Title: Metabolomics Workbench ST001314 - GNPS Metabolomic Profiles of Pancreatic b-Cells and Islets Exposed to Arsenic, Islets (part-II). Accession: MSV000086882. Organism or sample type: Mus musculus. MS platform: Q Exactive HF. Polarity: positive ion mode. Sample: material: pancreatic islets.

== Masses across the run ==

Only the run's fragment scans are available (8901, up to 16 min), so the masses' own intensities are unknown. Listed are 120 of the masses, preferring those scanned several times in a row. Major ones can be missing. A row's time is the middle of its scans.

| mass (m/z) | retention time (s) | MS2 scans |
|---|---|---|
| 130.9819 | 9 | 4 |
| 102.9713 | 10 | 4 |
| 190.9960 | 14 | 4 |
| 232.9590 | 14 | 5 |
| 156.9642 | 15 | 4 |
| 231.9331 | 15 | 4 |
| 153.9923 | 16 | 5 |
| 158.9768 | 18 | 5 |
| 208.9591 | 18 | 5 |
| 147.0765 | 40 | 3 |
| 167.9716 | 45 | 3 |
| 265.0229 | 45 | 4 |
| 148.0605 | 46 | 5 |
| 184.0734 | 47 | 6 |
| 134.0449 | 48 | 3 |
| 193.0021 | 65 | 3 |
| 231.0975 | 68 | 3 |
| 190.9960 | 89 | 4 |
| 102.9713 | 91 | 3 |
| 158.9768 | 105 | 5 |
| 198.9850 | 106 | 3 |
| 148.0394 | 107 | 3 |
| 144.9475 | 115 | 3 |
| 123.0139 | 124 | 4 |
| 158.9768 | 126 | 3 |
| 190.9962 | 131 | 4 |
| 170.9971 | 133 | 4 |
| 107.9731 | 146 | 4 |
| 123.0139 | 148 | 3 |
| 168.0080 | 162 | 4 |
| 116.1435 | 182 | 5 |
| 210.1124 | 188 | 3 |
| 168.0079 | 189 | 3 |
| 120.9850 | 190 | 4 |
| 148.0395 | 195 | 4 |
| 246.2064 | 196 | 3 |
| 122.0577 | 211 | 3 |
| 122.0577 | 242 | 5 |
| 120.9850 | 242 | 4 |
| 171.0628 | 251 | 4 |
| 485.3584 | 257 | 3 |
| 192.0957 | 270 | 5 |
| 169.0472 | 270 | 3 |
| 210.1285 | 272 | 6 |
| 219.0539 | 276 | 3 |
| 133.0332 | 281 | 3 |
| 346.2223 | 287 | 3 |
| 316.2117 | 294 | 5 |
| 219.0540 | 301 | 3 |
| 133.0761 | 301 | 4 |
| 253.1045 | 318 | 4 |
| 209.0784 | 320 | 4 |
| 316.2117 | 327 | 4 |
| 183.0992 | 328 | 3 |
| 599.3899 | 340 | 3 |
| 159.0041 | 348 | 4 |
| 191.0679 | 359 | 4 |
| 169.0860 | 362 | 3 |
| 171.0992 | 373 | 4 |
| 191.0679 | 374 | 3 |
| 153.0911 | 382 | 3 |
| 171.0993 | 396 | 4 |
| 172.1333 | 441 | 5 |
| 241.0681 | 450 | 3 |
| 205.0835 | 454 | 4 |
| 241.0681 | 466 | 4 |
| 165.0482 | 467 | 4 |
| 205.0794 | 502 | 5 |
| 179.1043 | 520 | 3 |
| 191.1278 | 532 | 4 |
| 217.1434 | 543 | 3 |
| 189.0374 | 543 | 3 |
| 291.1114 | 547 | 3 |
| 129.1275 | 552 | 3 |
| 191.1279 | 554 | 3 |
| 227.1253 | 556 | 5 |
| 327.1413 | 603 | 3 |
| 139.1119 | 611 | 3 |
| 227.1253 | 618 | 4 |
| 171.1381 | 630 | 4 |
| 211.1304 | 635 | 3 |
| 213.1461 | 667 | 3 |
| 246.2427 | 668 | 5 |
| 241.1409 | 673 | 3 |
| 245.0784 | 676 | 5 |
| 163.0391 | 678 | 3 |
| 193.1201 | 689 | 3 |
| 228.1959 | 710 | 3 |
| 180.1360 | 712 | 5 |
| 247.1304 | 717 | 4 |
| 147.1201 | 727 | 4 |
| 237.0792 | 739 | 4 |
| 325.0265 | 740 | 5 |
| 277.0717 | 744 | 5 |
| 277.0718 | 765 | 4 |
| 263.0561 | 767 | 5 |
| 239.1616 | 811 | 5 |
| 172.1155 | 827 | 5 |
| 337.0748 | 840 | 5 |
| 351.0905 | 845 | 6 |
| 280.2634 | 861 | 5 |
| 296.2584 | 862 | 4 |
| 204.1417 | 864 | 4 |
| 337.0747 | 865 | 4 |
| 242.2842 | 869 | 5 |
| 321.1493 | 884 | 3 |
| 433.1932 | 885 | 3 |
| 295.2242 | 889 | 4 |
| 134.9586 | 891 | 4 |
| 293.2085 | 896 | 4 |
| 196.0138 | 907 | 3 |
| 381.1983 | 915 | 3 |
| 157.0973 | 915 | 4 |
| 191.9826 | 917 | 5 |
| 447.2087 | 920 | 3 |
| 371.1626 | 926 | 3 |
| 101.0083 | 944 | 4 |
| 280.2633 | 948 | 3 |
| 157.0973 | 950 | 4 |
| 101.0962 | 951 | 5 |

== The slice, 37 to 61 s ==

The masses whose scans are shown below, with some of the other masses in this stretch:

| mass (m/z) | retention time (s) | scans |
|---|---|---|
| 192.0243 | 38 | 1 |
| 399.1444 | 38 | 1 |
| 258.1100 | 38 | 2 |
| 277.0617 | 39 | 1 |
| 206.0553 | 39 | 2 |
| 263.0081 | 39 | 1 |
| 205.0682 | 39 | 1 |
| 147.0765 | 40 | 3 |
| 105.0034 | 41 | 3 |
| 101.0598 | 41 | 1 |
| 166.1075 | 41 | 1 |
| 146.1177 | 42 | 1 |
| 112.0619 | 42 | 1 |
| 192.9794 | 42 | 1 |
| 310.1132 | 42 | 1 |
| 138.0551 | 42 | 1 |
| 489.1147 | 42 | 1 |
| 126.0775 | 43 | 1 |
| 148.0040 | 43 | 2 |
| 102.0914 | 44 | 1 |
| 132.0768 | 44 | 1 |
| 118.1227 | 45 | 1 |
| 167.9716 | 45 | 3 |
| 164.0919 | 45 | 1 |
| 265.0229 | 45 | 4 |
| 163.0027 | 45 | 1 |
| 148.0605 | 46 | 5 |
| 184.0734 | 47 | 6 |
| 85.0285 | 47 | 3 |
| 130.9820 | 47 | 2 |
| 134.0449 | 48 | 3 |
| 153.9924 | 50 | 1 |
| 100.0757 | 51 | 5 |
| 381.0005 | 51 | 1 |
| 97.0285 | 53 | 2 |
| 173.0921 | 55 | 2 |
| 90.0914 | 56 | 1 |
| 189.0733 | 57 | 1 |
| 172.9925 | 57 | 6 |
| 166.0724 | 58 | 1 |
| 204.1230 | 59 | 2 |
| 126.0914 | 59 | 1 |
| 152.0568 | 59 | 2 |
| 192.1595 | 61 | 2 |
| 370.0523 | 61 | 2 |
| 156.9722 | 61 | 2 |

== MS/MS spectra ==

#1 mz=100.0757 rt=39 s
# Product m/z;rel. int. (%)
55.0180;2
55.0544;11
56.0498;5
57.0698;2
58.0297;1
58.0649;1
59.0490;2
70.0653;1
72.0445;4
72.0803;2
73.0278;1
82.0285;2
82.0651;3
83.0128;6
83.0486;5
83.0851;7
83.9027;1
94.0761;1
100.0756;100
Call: Composition C5H10NO+; not identified further.
Fragment ions:
m/z 100.0756 C5H10NO+ (precursor)
m/z 83.0486 C5H7O+ (NH3 lost)
m/z 82.0651 C5H8N+ (H2O lost)
m/z 72.0803 C4H10N+ (CO lost)
m/z 72.0445 C3H6NO+ (C2H4 lost)
m/z 70.0653 C4H8N+ (CH2O lost)
m/z 59.0490 C3H7O+ (C2H3N lost)
m/z 58.0649 C3H8N+ (C2H2O lost)
m/z 58.0297 C2H4NO+ (C3H6 lost)
m/z 57.0698 C4H9+ (HNCO lost)
m/z 56.0498 C3H6N+ (C2H4O lost)
m/z 55.0544 C4H7+ (CH3NO lost)
m/z 55.0180 C3H3O+ (C2H7N lost)

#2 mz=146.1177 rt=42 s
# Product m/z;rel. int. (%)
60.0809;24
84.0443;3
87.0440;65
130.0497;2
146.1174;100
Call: Composition C7H16NO2+; not identified further.
Fragment ions:
m/z 146.1174 C7H16NO2+ (precursor)
m/z 87.0440 C4H7O2+ (C3H9N lost)
m/z 60.0809 C3H10N+ (C4H6O2 lost)

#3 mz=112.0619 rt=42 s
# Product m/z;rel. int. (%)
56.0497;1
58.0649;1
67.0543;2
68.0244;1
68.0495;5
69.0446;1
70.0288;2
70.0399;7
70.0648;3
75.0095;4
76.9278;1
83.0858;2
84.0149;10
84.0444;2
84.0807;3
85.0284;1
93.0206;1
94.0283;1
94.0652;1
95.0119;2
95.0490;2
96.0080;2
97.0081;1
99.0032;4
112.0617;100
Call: Tentative composition C3H6N5+. The call may need more than this one scan.

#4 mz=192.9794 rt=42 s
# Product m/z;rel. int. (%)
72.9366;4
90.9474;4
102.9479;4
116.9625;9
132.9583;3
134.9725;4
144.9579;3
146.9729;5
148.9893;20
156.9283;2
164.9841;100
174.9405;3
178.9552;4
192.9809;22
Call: Reads as inorganic or metal-containing ion.

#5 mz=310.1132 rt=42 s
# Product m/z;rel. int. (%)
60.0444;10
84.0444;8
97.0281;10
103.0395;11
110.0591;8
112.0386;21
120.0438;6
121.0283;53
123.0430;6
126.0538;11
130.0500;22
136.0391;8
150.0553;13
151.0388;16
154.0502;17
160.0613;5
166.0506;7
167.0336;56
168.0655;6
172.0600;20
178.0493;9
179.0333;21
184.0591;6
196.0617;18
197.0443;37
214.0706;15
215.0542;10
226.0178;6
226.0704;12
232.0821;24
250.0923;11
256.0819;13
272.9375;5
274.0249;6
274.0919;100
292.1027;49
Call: N-acetylneuraminate, C11H19NO9, [M+H]+, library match (level 2). SMILES CC(=O)NC1C(O)CC(O)(C(=O)O)OC1C(O)C(O)CO Alternative with the same formula: Aceneuramic acid (CC(=O)NC(C(O)CC(=O)C(=O)O)C(O)C(O)C(O)CO). (Organic oxygen compounds > Organooxygen compounds).
Fragment ions:
m/z 292.1027 C11H18NO8+ (H2O lost)
m/z 274.0919 C11H16NO7+ (2 H2O lost)
m/z 256.0819 C11H14NO6+ (3 H2O lost)
m/z 250.0923 C9H16NO7+ (C2H4O2 lost)
m/z 232.0821 C9H14NO6+ (C2H6O3 lost)
m/z 226.0704 C10H12NO5+
m/z 215.0542 C9H11O6+
m/z 214.0706 C9H12NO5+
m/z 197.0443 C9H9O5+
m/z 179.0333 C9H7O4+
m/z 178.0493 C9H8NO3+
m/z 172.0600 C7H10NO4+
m/z 168.0655 C8H10NO3+
m/z 167.0336 C8H7O4+
m/z 166.0506 C8H8NO3+
m/z 154.0502 C7H8NO3+
m/z 151.0388 C8H7O3+
m/z 150.0553 C8H8NO2+
m/z 136.0391 C7H6NO2+
m/z 130.0500 C5H8NO3+
m/z 121.0283 C7H5O2+
m/z 120.0438 C7H6NO+
m/z 112.0386 C5H6NO2+
m/z 110.0591 C6H8NO+
m/z 103.0395 C4H7O3+
m/z 84.0444 C4H6NO+
m/z 60.0444 C2H6NO+

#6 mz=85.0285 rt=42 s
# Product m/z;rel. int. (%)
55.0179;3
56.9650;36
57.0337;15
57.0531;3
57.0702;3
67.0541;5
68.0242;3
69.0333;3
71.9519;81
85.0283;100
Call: Composition C4H5O2+; not identified further. Possibly formed in the source.

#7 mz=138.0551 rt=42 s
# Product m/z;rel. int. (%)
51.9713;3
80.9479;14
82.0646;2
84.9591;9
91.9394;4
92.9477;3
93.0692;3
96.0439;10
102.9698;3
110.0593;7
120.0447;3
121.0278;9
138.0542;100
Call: Composition C7H8NO2+; not identified further.

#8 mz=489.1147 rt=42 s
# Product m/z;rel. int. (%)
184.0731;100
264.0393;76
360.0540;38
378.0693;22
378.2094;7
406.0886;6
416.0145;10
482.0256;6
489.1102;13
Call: Composition C14H27N4O11P2+; not identified further. Likely class: Pyrimidine nucleotides.
Fragment ions:
m/z 489.1102 C14H27N4O11P2+ (precursor)
m/z 184.0731 C5H15NO4P+

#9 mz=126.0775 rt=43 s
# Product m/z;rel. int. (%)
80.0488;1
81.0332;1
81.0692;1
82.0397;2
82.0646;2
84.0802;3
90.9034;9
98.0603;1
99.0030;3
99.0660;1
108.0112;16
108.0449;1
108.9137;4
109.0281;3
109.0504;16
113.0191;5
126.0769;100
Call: Likely formula C4H7N5 ([M+H]+, ion C4H8N5+).

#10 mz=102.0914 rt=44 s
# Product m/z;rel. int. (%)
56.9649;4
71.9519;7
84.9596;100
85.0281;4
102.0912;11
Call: Tentative composition C5H12NO+. Some main peaks are unassigned, so the spectrum may be mixed.

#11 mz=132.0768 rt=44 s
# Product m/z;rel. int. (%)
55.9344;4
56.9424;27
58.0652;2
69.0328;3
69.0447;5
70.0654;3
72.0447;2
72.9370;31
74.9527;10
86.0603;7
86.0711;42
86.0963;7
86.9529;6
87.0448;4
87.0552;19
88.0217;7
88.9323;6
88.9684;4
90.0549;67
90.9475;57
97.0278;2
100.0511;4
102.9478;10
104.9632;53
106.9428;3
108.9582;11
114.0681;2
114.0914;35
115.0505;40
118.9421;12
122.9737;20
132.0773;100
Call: Tentatively Creatine, CN(CC(=O)O)C(=N)N (C4H9N3O2, [M+H]+).

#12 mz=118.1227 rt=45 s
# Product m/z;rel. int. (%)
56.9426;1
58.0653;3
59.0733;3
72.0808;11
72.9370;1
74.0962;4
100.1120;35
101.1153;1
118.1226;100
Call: Likely N,N-Diethylethanolamine, CCN(CC)CCO (C6H15NO, [M+H]+). Likely class: Organonitrogen compounds.
Ranked candidates for C6H15NO [M+H]+:
N,N-Diethylethanolamine, CCN(CC)CCO: 78%
none of these: 22%
Fragment ions:
m/z 118.1226 C6H16NO+ (precursor)
m/z 100.1120 C6H14N+ (H2O lost)
m/z 74.0962 C4H12N+ (C2H4O lost)
m/z 72.0808 C4H10N+ (C2H6O lost)
m/z 58.0653 C3H8N+ (C3H8O lost)

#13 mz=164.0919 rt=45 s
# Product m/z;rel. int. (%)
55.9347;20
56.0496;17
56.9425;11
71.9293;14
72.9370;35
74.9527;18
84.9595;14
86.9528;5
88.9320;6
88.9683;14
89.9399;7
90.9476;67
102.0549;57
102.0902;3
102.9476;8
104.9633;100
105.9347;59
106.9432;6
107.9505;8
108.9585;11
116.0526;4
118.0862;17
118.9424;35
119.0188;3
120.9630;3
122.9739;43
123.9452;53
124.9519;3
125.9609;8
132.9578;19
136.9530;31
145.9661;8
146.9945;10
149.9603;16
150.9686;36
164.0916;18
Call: Reads as inorganic or metal-containing ion.

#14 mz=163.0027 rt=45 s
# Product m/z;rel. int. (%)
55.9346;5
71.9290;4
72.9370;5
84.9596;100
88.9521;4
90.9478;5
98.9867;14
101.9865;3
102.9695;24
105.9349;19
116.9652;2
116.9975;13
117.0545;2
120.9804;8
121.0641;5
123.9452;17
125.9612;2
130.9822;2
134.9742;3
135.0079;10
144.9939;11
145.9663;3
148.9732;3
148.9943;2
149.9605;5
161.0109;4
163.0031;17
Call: Reads as inorganic or metal-containing ion.

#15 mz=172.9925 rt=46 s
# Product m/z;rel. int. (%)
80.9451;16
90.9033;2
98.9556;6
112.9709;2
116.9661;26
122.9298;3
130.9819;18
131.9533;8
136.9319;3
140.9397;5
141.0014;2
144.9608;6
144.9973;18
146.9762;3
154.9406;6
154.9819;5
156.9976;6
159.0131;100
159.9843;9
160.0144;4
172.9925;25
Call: Reads as inorganic or metal-containing ion.

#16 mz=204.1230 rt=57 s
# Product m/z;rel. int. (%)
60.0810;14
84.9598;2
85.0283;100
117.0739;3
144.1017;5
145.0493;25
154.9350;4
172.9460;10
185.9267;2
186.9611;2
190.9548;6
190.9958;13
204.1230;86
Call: Composition C9H18NO4+; not identified further.
Ranked candidates:
Acetylcarnitine, CC(=O)OC(CC(=O)O)C[N+](C)(C)C as [M]+: 36%
(3-acetyloxy-3-carboxypropyl)-trimethylazanium, CC(=O)OC(CC[N+](C)(C)C)C(=O)[O-] as [M]+: 4%
none of these: 60%
Fragment ions:
m/z 204.1230 C9H18NO4+ (precursor)
m/z 145.0493 C6H9O4+ (C3H9N lost)
m/z 144.1017 C7H14NO2+ (C2H4O2 lost)
m/z 85.0283 C4H5O2+
m/z 60.0810 C3H10N+

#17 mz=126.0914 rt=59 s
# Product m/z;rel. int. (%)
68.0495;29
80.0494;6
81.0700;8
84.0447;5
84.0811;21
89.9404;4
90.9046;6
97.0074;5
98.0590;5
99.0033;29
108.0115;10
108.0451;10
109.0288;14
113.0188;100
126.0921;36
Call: Tentative composition C7H12NO+. Some main peaks are unassigned, so the spectrum may be mixed.

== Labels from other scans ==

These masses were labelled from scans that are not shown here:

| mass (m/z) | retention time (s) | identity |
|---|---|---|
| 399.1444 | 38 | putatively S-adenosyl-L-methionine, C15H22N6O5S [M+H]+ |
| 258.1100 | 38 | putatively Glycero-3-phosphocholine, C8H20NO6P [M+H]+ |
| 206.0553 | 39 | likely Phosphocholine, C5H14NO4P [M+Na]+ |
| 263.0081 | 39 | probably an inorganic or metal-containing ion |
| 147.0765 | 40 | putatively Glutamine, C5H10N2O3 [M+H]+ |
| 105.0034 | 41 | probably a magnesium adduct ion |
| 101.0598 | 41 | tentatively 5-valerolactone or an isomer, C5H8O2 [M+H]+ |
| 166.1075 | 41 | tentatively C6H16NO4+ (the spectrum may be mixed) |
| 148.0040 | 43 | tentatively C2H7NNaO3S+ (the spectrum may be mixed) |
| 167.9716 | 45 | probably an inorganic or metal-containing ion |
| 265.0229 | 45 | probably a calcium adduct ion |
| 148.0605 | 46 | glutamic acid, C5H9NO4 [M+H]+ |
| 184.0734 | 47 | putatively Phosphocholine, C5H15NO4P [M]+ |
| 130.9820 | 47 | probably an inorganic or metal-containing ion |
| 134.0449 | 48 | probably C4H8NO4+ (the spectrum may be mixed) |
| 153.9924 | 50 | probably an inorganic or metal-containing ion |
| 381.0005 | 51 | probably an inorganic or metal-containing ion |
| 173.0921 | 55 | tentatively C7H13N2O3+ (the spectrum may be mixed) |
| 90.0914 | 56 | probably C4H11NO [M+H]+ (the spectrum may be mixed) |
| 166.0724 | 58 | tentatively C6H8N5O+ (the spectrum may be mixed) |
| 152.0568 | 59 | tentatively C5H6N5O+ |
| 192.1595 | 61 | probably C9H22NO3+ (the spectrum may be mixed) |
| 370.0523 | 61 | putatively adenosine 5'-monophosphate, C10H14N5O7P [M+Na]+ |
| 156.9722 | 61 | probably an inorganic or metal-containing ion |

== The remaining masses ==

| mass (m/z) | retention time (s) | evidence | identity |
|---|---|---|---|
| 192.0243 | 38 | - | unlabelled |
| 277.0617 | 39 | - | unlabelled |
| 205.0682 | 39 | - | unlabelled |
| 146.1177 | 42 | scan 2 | C7H16NO2+ |
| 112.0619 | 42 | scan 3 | tentatively C3H6N5+ |
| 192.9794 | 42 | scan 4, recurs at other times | probably an inorganic or metal-containing ion (perhaps background, or a peak's tail) |
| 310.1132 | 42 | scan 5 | putatively N-acetylneuraminate or an isomer, C11H19NO9 [M+H]+ |
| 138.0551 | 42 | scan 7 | probably C7H8NO2+ |
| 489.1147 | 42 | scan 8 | C14H27N4O11P2+ |
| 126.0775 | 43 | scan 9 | probably C4H7N5 [M+H]+ |
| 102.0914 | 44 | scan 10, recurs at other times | tentatively C5H12NO+ (the spectrum may be mixed) (perhaps background, or a peak's tail) |
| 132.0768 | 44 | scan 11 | tentatively Creatine, C4H9N3O2 [M+H]+ |
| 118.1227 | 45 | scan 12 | likely N,N-Diethylethanolamine, C6H15NO [M+H]+, usually a lab contaminant |
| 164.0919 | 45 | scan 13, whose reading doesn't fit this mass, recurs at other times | unlabelled (perhaps background, or a peak's tail) |
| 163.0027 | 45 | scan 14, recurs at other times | probably an inorganic or metal-containing ion (perhaps background, or a peak's tail) |
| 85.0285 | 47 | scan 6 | probably C4H5O2+ |
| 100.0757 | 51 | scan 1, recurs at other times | C5H10NO+ (perhaps background, or a peak's tail) |
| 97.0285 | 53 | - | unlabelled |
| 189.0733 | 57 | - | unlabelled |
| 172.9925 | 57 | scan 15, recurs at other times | probably an inorganic or metal-containing ion (perhaps background, or a peak's tail) |
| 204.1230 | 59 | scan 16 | C9H18NO4+ |
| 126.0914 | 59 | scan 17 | tentatively C7H12NO+ (the spectrum may be mixed) |